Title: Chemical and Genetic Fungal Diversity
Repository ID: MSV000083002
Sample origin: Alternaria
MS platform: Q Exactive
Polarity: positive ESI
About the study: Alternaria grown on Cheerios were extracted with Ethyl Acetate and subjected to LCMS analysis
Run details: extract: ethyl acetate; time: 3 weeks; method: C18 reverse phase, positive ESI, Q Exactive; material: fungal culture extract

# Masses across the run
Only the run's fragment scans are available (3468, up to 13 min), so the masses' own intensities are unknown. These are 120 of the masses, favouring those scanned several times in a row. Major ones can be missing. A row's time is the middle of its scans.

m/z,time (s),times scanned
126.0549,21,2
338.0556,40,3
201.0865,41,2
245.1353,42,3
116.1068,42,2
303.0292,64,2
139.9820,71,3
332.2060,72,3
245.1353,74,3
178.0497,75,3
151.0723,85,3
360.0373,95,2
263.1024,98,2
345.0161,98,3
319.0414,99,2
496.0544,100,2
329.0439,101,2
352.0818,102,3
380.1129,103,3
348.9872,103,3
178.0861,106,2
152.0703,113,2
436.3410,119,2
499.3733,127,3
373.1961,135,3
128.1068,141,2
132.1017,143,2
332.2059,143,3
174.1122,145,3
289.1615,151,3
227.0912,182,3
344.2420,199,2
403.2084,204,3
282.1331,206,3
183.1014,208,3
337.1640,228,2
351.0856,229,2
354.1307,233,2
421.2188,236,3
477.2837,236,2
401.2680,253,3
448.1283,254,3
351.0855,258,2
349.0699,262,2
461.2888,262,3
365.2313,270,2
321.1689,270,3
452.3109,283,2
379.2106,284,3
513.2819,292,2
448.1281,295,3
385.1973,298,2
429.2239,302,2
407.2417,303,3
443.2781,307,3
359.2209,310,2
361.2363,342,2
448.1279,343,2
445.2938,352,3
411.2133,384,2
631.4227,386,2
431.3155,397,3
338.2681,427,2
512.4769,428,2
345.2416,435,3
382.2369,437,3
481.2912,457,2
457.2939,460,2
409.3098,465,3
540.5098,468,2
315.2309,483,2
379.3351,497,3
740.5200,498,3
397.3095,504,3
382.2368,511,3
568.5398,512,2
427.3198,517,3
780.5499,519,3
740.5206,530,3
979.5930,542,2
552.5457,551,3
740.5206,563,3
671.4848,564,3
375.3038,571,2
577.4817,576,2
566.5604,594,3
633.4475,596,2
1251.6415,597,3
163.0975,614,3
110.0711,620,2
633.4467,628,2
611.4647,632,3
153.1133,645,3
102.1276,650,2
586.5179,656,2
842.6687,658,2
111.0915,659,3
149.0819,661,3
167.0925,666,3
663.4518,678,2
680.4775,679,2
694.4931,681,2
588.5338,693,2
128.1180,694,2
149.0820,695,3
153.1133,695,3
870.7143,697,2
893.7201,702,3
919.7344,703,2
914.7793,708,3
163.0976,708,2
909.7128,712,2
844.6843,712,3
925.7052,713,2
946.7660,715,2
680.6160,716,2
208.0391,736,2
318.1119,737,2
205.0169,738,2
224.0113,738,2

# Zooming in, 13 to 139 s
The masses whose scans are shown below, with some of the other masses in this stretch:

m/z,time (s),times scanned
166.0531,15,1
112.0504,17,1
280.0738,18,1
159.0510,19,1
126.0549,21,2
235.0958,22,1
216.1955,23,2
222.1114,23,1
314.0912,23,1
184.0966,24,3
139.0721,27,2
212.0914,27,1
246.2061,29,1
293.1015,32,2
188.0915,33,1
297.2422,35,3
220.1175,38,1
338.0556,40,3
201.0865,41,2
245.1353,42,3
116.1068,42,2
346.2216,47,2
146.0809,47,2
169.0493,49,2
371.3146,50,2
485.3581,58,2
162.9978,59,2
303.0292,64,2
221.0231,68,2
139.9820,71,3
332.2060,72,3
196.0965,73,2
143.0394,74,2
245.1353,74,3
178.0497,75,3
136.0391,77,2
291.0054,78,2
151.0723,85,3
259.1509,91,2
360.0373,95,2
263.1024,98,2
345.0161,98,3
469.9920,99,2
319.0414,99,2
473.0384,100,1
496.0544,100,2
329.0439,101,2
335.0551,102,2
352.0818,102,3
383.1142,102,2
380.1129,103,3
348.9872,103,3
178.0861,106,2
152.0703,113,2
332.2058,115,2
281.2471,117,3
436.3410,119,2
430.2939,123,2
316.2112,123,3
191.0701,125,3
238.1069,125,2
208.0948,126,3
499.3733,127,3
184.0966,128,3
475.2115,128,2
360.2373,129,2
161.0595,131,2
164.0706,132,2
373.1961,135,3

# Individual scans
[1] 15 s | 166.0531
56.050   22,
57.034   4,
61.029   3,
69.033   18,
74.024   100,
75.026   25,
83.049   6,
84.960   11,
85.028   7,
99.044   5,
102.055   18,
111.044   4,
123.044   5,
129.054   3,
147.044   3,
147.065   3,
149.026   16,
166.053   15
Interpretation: Level 3: C5H11NO3S | [M+H]+ | Methionine sulfoxide or isomer | CS(=O)CCC(N)C(=O)O. Compound class: Carboxylic acids and derivatives.
Fragment ions:
- 56.050 C3H6N+
- 74.024 C2H4NO2+ (C3H8OS lost)
- 102.055 C4H8NO2+ (CH4OS lost)
- 149.026 C5H9O3S+ (NH3 lost)
- 166.053 C5H12NO3S+ precursor

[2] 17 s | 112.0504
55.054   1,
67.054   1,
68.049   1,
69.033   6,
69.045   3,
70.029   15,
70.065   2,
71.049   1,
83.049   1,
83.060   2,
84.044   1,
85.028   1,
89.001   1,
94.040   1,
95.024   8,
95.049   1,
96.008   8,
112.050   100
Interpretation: C4H6N3O+; most likely C4H5N3O as [M+H]+. No structure assigned. (p = 1.00). Class: Diazines.
Ranked candidates for C4H5N3O [M+H]+:
- Isocytosine, Nc1nc(=O)cc[nH]1: 0.36
- Cytosine, N=c1ccnc(O)[nH]1: 0.13
- 1,3-dihydro-1,3,5-triazepin-2-one, O=C1NC=CN=CN1: 0.07
- other: 0.44
Fragment ions:
- 69.045 C3H5N2+ (HNCO lost)
- 70.029 C3H4NO+ (CH2N2 lost)
- 94.040 C4H4N3+ (H2O lost)
- 95.024 C4H3N2O+ (NH3 lost)
- 112.050 C4H6N3O+ precursor

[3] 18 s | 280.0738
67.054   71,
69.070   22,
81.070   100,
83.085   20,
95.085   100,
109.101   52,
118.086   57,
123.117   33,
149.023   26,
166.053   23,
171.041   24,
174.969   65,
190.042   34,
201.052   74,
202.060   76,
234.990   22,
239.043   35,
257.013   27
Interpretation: Small ions: 109.101 C8H13+, 95.085 C7H11+, 83.085 C6H11+, 81.070 C6H9+, 69.070 C5H9+, 67.054 C5H7+.

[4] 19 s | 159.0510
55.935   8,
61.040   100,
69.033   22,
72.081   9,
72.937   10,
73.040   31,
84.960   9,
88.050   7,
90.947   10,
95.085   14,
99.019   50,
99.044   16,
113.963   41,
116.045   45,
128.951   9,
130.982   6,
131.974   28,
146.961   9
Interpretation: C4H7N4O3+; most likely C4H6N4O3 as [M+H]+. No structure assigned. (p = 0.98).
Ranked candidates for C4H6N4O3 [M+H]+:
- Allantoin, NC(=O)NC1N=C(O)N=C1O: 0.45
- 6-amino-5-nitroso-1,3-diazinane-2,4-dione, NC1NC(=O)NC(=O)C1N=O: 0.06
- (5-hydroxy-2-oxo-1H-imidazol-3-yl)urea, NC(=O)Nn1cc(O)[nH]c1=O: 0.04
- other: 0.45
Fragment ions:
- 73.040 C2H5N2O+ (C2H2N2O2 lost)
- 99.019 C3H3N2O2+ (CH4N2O lost)
- 116.045 C3H6N3O2+ (HNCO lost)

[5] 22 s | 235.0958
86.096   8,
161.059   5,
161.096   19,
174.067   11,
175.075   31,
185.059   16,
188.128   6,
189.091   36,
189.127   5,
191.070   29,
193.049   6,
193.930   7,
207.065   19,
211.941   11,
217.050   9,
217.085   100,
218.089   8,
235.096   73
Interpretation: C13H15O4+; most likely C13H14O4 as [M+H]+. No structure assigned. (p = 0.82).
Fragment ions:
- 161.059 C10H9O2+ (C3H6O2 lost)
- 161.096 C11H13O+ (C2H2O3 lost)
- 174.067 C11H10O2+•
- 175.075 C11H11O2+ (C2H4O2 lost)
- 185.059 C12H9O2+
- 189.091 C12H13O2+ (CH2O2 lost)
- 191.070 C11H11O3+ (C2H4O lost)
- 193.049 C10H9O4+ (C3H6 lost)
- 207.065 C11H11O4+ (C2H4 lost)
- 217.085 C13H13O3+ (H2O lost)
- 235.096 C13H15O4+ precursor

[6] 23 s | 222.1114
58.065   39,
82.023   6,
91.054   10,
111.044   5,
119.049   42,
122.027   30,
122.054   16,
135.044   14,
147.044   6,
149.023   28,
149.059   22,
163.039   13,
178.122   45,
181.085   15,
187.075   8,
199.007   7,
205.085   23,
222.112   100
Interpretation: Composition C12H16NO3+; not identified further. (p = 1.00).
Fragment ions:
- 91.054 C7H7+
- 111.044 C6H7O2+
- 119.049 C8H7O+
- 135.044 C8H7O2+ (C4H9NO lost)
- 147.044 C9H7O2+ (C3H9NO lost)
- 149.023 C8H5O3+ (C4H11N lost)
- 149.059 C9H9O2+ (C3H7NO lost)
- 163.039 C9H7O3+ (C3H9N lost)
- 178.122 C11H16NO+ (CO2 lost)
- 181.085 C10H13O3+ (C2H3N lost)
- 187.075 C12H11O2+ (H2O + NH3 lost)
- 205.085 C12H13O3+ (NH3 lost)
- 222.112 C12H16NO3+ precursor

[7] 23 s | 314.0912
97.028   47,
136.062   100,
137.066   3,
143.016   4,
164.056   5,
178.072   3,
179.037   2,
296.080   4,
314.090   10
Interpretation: [M+H]+, C11H15N5O4S, CS(=O)CC1OC(n2cnc3c(N)ncnc32)C(O)C1O, 5'-Deoxy-5'-(methylsulfinyl)adenosine [level 2]. Compound class: 5'-deoxyribonucleosides.
Fragment ions:
- 97.028 C5H5O2+
- 136.062 C5H6N5+ protonated adenine
- 143.016 C6H7O2S+
- 164.056 C6H6N5O+
- 178.072 C7H8N5O+
- 314.090 C11H16N5O4S+ precursor

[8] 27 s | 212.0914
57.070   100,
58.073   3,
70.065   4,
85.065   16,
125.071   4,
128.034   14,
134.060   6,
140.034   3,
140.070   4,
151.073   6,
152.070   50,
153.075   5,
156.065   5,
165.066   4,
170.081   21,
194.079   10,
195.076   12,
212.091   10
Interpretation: Composition C10H14NO4+; not identified further. (p = 0.99).
Fragment ions:
- 57.070 C4H9+
- 70.065 C4H8N+
- 85.065 C5H9O+
- 128.034 C5H6NO3+ (C5H8O lost)
- 134.060 C8H8NO+ (C2H6O3 lost)
- 152.070 C8H10NO2+ (C2H4O2 lost)
- 156.065 C7H10NO3+ (C3H4O lost)
- 170.081 C8H12NO3+ (C2H2O lost)
- 212.091 C10H14NO4+ precursor

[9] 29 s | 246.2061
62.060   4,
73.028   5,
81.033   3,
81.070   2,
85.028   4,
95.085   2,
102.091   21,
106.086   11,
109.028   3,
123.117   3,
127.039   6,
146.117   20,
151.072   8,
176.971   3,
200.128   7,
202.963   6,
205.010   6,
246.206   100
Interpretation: Composition C13H28NO3+; not identified further. (p = 0.93).
Fragment ions:
- 62.060 C2H8NO+
- 73.028 C3H5O2+
- 81.033 C5H5O+
- 81.070 C6H9+
- 85.028 C4H5O2+
- 95.085 C7H11+
- 102.091 C5H12NO+
- 106.086 C4H12NO2+
- 123.117 C9H15+
- 146.117 C7H16NO2+
- 246.206 C13H28NO3+ precursor

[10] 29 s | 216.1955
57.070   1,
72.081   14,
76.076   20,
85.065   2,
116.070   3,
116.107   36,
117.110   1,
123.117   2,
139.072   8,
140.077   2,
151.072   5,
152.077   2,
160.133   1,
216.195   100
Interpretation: C12H26NO2+; most likely C12H25NO2 as [M+H]+. No structure assigned. (p = 0.94).
Fragment ions:
- 72.081 C4H10N+
- 76.076 C3H10NO+
- 85.065 C5H9O+
- 116.070 C5H10NO2+
- 116.107 C6H14NO+
- 123.117 C9H15+
- 216.195 C12H26NO2+ precursor

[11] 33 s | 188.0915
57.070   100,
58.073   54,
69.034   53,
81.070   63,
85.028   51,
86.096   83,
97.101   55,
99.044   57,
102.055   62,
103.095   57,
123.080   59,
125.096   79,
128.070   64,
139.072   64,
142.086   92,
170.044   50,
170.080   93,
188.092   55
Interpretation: C8H14NO4+; most likely C8H13NO4 as [M+H]+. No structure assigned. (p = 0.72).
Fragment ions:
- 57.070 C4H9+
- 69.034 C4H5O+
- 81.070 C6H9+
- 85.028 C4H5O2+
- 86.096 C5H12N+
- 97.101 C7H13+ (CHNO4 lost)
- 99.044 C5H7O2+ (C3H7NO2 lost)
- 102.055 C4H8NO2+ (C4H6O2 lost)
- 128.070 C6H10NO2+ (C2H4O2 lost)
- 142.086 C7H12NO2+ (CH2O2 lost)
- 170.080 C8H12NO3+ (H2O lost)
- 188.092 C8H14NO4+ precursor

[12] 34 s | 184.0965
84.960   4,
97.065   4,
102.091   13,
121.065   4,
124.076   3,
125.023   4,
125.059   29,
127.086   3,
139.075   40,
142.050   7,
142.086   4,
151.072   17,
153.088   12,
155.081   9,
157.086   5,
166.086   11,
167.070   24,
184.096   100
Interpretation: Composition C9H14NO3+; not identified further. May be an in-source fragment. (p = 0.91).
Fragment ions:
- 97.065 C6H9O+ (C3H5NO2 lost)
- 102.091 C5H12NO+ (C4H2O2 lost)
- 121.065 C8H9O+ (CH5NO2 lost)
- 124.076 C7H10NO+ (C2H4O2 lost)
- 125.023 C6H5O3+ (C3H9N lost)
- 125.059 C7H9O2+ (C2H5NO lost)
- 139.075 C8H11O2+ (CH3NO lost)
- 142.050 C6H8NO3+ (C3H6 lost)
- 142.086 C7H12NO2+ (C2H2O lost)
- 157.086 C8H13O3+ (HCN lost)
- 166.086 C9H12NO2+ (H2O lost)
- 167.070 C9H11O3+ (NH3 lost)
- 184.096 C9H14NO3+ precursor

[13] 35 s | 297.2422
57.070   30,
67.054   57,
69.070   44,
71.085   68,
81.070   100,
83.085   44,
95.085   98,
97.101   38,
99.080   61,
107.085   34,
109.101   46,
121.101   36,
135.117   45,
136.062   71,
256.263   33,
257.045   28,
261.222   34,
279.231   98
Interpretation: C18H32O3, [M+H]+: FA 18:2;O or an isomer (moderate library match). (fatty acid).
Fragment ions:
- 57.070 C4H9+
- 67.054 C5H7+
- 69.070 C5H9+
- 71.085 C5H11+
- 81.070 C6H9+
- 83.085 C6H11+
- 95.085 C7H11+
- 97.101 C7H13+
- 99.080 C6H11O+
- 107.085 C8H11+
- 109.101 C8H13+
- 135.117 C10H15+
- 261.222 C18H29O+ (2 H2O lost)
- 279.231 C18H31O2+ (H2O lost)

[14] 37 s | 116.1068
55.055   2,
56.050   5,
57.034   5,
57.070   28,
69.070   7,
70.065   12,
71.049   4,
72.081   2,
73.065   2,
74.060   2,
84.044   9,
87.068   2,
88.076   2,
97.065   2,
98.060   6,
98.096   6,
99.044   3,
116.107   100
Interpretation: Composition C6H14NO+; not identified further. (p = 1.00).
Fragment ions:
- 55.055 C4H7+ (C2H7NO lost)
- 56.050 C3H6N+ (C3H8O lost)
- 57.034 C3H5O+ (C3H9N lost)
- 57.070 C4H9+ (C2H5NO lost)
- 69.070 C5H9+ (CH5NO lost)
- 70.065 C4H8N+ (C2H6O lost)
- 71.049 C4H7O+ (C2H7N lost)
- 72.081 C4H10N+ (C2H4O lost)
- 73.065 C4H9O+ (C2H5N lost)
- 74.060 C3H8NO+ (C3H6 lost)
- 88.076 C4H10NO+ (C2H4 lost)
- 98.096 C6H12N+ (H2O lost)
- 116.107 C6H14NO+ precursor

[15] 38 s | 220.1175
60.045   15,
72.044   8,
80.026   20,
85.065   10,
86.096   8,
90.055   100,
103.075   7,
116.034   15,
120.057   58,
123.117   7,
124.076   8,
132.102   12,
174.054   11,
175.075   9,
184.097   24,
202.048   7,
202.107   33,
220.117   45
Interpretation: Tentative: pantothenic acid (C9H17NO5, [M+H]+), CC(C)(CO)C(O)C(=O)NCCC(=O)O, or a close isomer. Compound class: Organic oxygen compounds > Organooxygen compounds.
Fragment ions:
- 72.044 C3H6NO+
- 85.065 C5H9O+
- 86.096 C5H12N+
- 90.055 C3H8NO2+
- 103.075 C5H11O2+
- 116.034 C4H6NO3+
- 124.076 C7H10NO+
- 184.097 C9H14NO3+ (2 H2O lost)
- 202.107 C9H16NO4+ (H2O lost)
- 220.117 C9H18NO5+ precursor

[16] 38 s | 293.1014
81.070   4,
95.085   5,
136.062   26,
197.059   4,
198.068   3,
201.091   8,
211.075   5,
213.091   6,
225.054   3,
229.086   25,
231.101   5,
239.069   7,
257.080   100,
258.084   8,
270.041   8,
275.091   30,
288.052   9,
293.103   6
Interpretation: Tentative: Altenuene (C15H16O6, [M+H]+), COc1cc(O)c2c(c1)C1=CC(O)C(O)CC1(C)OC2=O, or a close isomer. Compound class: Benzopyrans.
Fragment ions:
- 197.059 C13H9O2+
- 201.091 C13H13O2+ (C2H4O4 lost)
- 211.075 C14H11O2+
- 213.091 C14H13O2+ (CH4O4 lost)
- 225.054 C14H9O3+
- 229.086 C14H13O3+ (CH2O2 + H2O lost)
- 231.101 C14H15O3+ (CH2O3 lost)
- 239.069 C15H11O3+ (3 H2O lost)
- 257.080 C15H13O4+ (2 H2O lost)
- 275.091 C15H15O5+ (H2O lost)
- 293.103 C15H17O6+ precursor

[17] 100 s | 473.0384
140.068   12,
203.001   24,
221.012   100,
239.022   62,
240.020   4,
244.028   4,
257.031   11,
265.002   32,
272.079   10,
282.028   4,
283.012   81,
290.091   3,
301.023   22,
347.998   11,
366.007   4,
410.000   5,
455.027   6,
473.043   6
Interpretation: Unknown.

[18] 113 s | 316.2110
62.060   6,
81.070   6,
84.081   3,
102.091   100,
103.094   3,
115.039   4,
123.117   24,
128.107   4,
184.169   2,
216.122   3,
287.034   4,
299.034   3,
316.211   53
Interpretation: C16H30NO5+; most likely C16H29NO5 as [M+H]+. No structure assigned. (p = 0.90). Class: Fatty Acyls.
Ranked candidates for C16H29NO5 [M+H]+:
- COC(=O)CCC(=O)OCCN1C(C)(C)CC(O)CC1(C)C: 0.11
- CC1(C)CC(OC(=O)CCCC(=O)O)CC(C)(C)N1CCO (in silico): 0.03
- COC(=O)CCC(=O)OC1CC(C)(C)N(CCO)C(C)(C)C1 (in silico): 0.03
- other: 0.83
Fragment ions:
- 62.060 C2H8NO+
- 81.070 C6H9+
- 102.091 C5H12NO+
- 123.117 C9H15+
- 316.211 C16H30NO5+ precursor

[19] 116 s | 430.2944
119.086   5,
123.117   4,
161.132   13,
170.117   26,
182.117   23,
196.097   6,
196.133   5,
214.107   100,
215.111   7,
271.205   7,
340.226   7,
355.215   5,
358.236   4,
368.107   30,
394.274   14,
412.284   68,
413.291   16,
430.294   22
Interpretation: C26H39NO4, [M+H]+: C12C(C)CC(C)CC1C=CC(C1(C)OC1C)C2C(=O)c1c(O)c(C(C)CC)n(C)c1O or an isomer (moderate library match).
Fragment ions:
- 119.086 C9H11+
- 161.132 C12H17+
- 170.117 C9H16NO2+
- 182.117 C10H16NO2+
- 196.097 C10H14NO3+
- 196.133 C11H18NO2+
- 214.107 C10H16NO4+
- 340.226 C22H30NO2+ (C4H10O2 lost)
- 358.236 C22H32NO3+ (C4H8O lost)
- 394.274 C26H36NO2+ (2 H2O lost)
- 412.284 C26H38NO3+ (H2O lost)
- 430.294 C26H40NO4+ precursor

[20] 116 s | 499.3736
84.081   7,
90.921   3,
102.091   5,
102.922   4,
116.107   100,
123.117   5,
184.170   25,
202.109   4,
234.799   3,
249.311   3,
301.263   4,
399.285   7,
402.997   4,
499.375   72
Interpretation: C27H51N2O6+; most likely C27H50N2O6 as [M+H]+. No structure assigned. (p = 0.91).
Fragment ions:
- 84.081 C5H10N+
- 102.091 C5H12NO+
- 116.107 C6H14NO+
- 123.117 C9H15+
- 184.170 C11H22NO+
- 399.285 C21H39N2O5+
- 499.375 C27H51N2O6+ precursor

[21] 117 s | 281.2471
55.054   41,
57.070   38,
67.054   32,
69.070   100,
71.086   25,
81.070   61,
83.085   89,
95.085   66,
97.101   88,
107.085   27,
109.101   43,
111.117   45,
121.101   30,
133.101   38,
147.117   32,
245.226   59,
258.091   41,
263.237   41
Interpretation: Composition C18H33O2+; not identified further. (p = 1.00). Class: Fatty Acyls.
Fragment ions:
- 55.054 C4H7+
- 57.070 C4H9+
- 67.054 C5H7+
- 69.070 C5H9+
- 71.086 C5H11+
- 81.070 C6H9+
- 83.085 C6H11+
- 95.085 C7H11+
- 97.101 C7H13+
- 107.085 C8H11+
- 109.101 C8H13+
- 111.117 C8H15+
- 133.101 C10H13+
- 147.117 C11H15+
- 245.226 C18H29+ (2 H2O lost)
- 263.237 C18H31O+ (H2O lost)

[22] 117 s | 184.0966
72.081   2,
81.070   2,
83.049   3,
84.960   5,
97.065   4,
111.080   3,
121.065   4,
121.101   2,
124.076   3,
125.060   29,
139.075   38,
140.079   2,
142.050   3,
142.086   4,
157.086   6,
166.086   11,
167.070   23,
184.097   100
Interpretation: C9H14NO3+; most likely C9H13NO3 as [M+H]+. No structure assigned. (p = 0.92).
Ranked candidates for C9H13NO3 [M+H]+:
- 3-Aipta, CC(=O)C1=C(O)C(C(C)C)NC1=O: 0.15
- other: 0.85
Fragment ions:
- 72.081 C4H10N+
- 81.070 C6H9+
- 83.049 C5H7O+
- 97.065 C6H9O+ (C3H5NO2 lost)
- 111.080 C7H11O+ (C2H3NO2 lost)
- 121.065 C8H9O+ (CH5NO2 lost)
- 124.076 C7H10NO+ (C2H4O2 lost)
- 125.060 C7H9O2+ (C2H5NO lost)
- 139.075 C8H11O2+ (CH3NO lost)
- 142.050 C6H8NO3+ (C3H6 lost)
- 142.086 C7H12NO2+ (C2H2O lost)
- 157.086 C8H13O3+ (HCN lost)
- 166.086 C9H12NO2+ (H2O lost)
- 167.070 C9H11O3+ (NH3 lost)
- 184.097 C9H14NO3+ precursor

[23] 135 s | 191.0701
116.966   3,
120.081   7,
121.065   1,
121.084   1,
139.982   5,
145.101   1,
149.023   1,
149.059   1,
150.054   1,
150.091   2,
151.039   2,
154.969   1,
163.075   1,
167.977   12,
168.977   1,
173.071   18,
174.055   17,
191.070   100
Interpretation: Likely calcium adduct ion: CaC5H15N2O3+. (p = 0.59)

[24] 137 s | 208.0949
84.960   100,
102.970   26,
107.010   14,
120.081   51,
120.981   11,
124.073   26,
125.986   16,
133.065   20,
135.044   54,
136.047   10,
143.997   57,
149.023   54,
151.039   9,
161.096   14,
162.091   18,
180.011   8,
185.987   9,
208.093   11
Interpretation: Ion formula probably C9H15NNaO3+. This spectrum alone may not be enough to confirm it.

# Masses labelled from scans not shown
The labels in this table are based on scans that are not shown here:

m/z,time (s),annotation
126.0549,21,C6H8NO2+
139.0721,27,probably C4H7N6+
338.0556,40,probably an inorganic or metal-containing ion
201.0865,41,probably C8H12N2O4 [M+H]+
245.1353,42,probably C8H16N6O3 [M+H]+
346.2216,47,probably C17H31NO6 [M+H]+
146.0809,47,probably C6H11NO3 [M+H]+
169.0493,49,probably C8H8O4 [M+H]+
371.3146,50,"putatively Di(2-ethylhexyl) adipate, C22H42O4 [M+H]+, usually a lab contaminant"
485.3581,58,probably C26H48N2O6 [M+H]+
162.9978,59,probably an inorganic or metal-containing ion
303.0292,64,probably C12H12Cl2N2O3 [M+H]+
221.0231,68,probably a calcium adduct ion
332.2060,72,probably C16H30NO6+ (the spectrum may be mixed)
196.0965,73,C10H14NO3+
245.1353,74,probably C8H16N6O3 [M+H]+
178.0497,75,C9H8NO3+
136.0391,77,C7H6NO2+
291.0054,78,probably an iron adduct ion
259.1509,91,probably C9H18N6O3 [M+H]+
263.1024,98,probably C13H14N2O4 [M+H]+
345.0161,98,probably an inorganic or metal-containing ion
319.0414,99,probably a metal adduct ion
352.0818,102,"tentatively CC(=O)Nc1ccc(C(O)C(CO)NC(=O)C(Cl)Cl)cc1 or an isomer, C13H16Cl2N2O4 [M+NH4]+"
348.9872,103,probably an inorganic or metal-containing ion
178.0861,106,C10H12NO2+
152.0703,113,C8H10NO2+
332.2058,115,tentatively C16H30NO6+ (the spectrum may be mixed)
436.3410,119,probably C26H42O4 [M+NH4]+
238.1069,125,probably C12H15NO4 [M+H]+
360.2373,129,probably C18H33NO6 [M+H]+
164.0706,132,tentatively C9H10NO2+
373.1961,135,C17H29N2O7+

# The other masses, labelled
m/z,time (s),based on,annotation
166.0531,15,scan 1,"tentatively Methionine sulfoxide or an isomer, C5H11NO3S [M+H]+"
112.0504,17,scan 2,probably C4H5N3O [M+H]+
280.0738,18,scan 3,unassigned
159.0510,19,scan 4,probably C4H6N4O3 [M+H]+
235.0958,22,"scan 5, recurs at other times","probably C13H14O4 [M+H]+ (perhaps background, or a peak's tail)"
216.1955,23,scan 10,probably C12H25NO2 [M+H]+
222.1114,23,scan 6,C12H16NO3+
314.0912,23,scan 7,"putatively 5'-Deoxy-5'-(methylsulfinyl)adenosine, C11H15N5O4S [M+H]+"
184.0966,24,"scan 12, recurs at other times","C9H14NO3+ (perhaps background, or a peak's tail)"
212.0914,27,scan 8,C10H14NO4+
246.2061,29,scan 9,C13H28NO3+
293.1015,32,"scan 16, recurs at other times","tentatively Altenuene or an isomer, C15H16O6 [M+H]+ (perhaps background, or a peak's tail)"
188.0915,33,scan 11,probably C8H13NO4 [M+H]+
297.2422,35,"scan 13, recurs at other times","tentatively FA 18:2;O or an isomer, C18H32O3 [M+H]+ (perhaps background, or a peak's tail)"
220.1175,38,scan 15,"tentatively pantothenic acid or an isomer, C9H17NO5 [M+H]+"
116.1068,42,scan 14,C6H14NO+
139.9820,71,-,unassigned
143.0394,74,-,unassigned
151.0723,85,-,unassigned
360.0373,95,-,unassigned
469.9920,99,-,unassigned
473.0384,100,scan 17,unassigned
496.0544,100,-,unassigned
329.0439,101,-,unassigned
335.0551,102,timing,probably [M+H]+ of the molecule that gives 352.0818 (tentatively CC(=O)Nc1ccc(C(O)C(CO)NC(=O)C(Cl)Cl)cc1 or an isomer)
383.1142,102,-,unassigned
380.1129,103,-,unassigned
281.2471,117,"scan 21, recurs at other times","C18H33O2+ (perhaps background, or a peak's tail)"
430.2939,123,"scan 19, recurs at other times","tentatively CCC(C)c1c(O)c(C(=O)C2C3C(C)CC(C)CC3C=CC2C2(C)OC2C)c(O)n1C or an isomer, C26H39NO4 [M+H]+ (perhaps background, or a peak's tail)"
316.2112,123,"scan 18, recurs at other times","probably C16H29NO5 [M+H]+ (perhaps background, or a peak's tail)"
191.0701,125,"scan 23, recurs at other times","probably a calcium adduct ion (perhaps background, or a peak's tail)"
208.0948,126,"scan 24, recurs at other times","tentatively C9H15NNaO3+ (perhaps background, or a peak's tail)"
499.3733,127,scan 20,probably C27H50N2O6 [M+H]+
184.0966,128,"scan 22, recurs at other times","probably C9H13NO3 [M+H]+ (perhaps background, or a peak's tail)"
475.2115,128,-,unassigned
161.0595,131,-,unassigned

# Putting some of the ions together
- At 102 s, 2 masses probably come from one molecule, tentatively CC(=O)Nc1ccc(C(O)C(CO)NC(=O)C(Cl)Cl)cc1 or an isomer (C13H16Cl2N2O4): 352.0818 [M+NH4]+ and 335.0551 [M+H]+.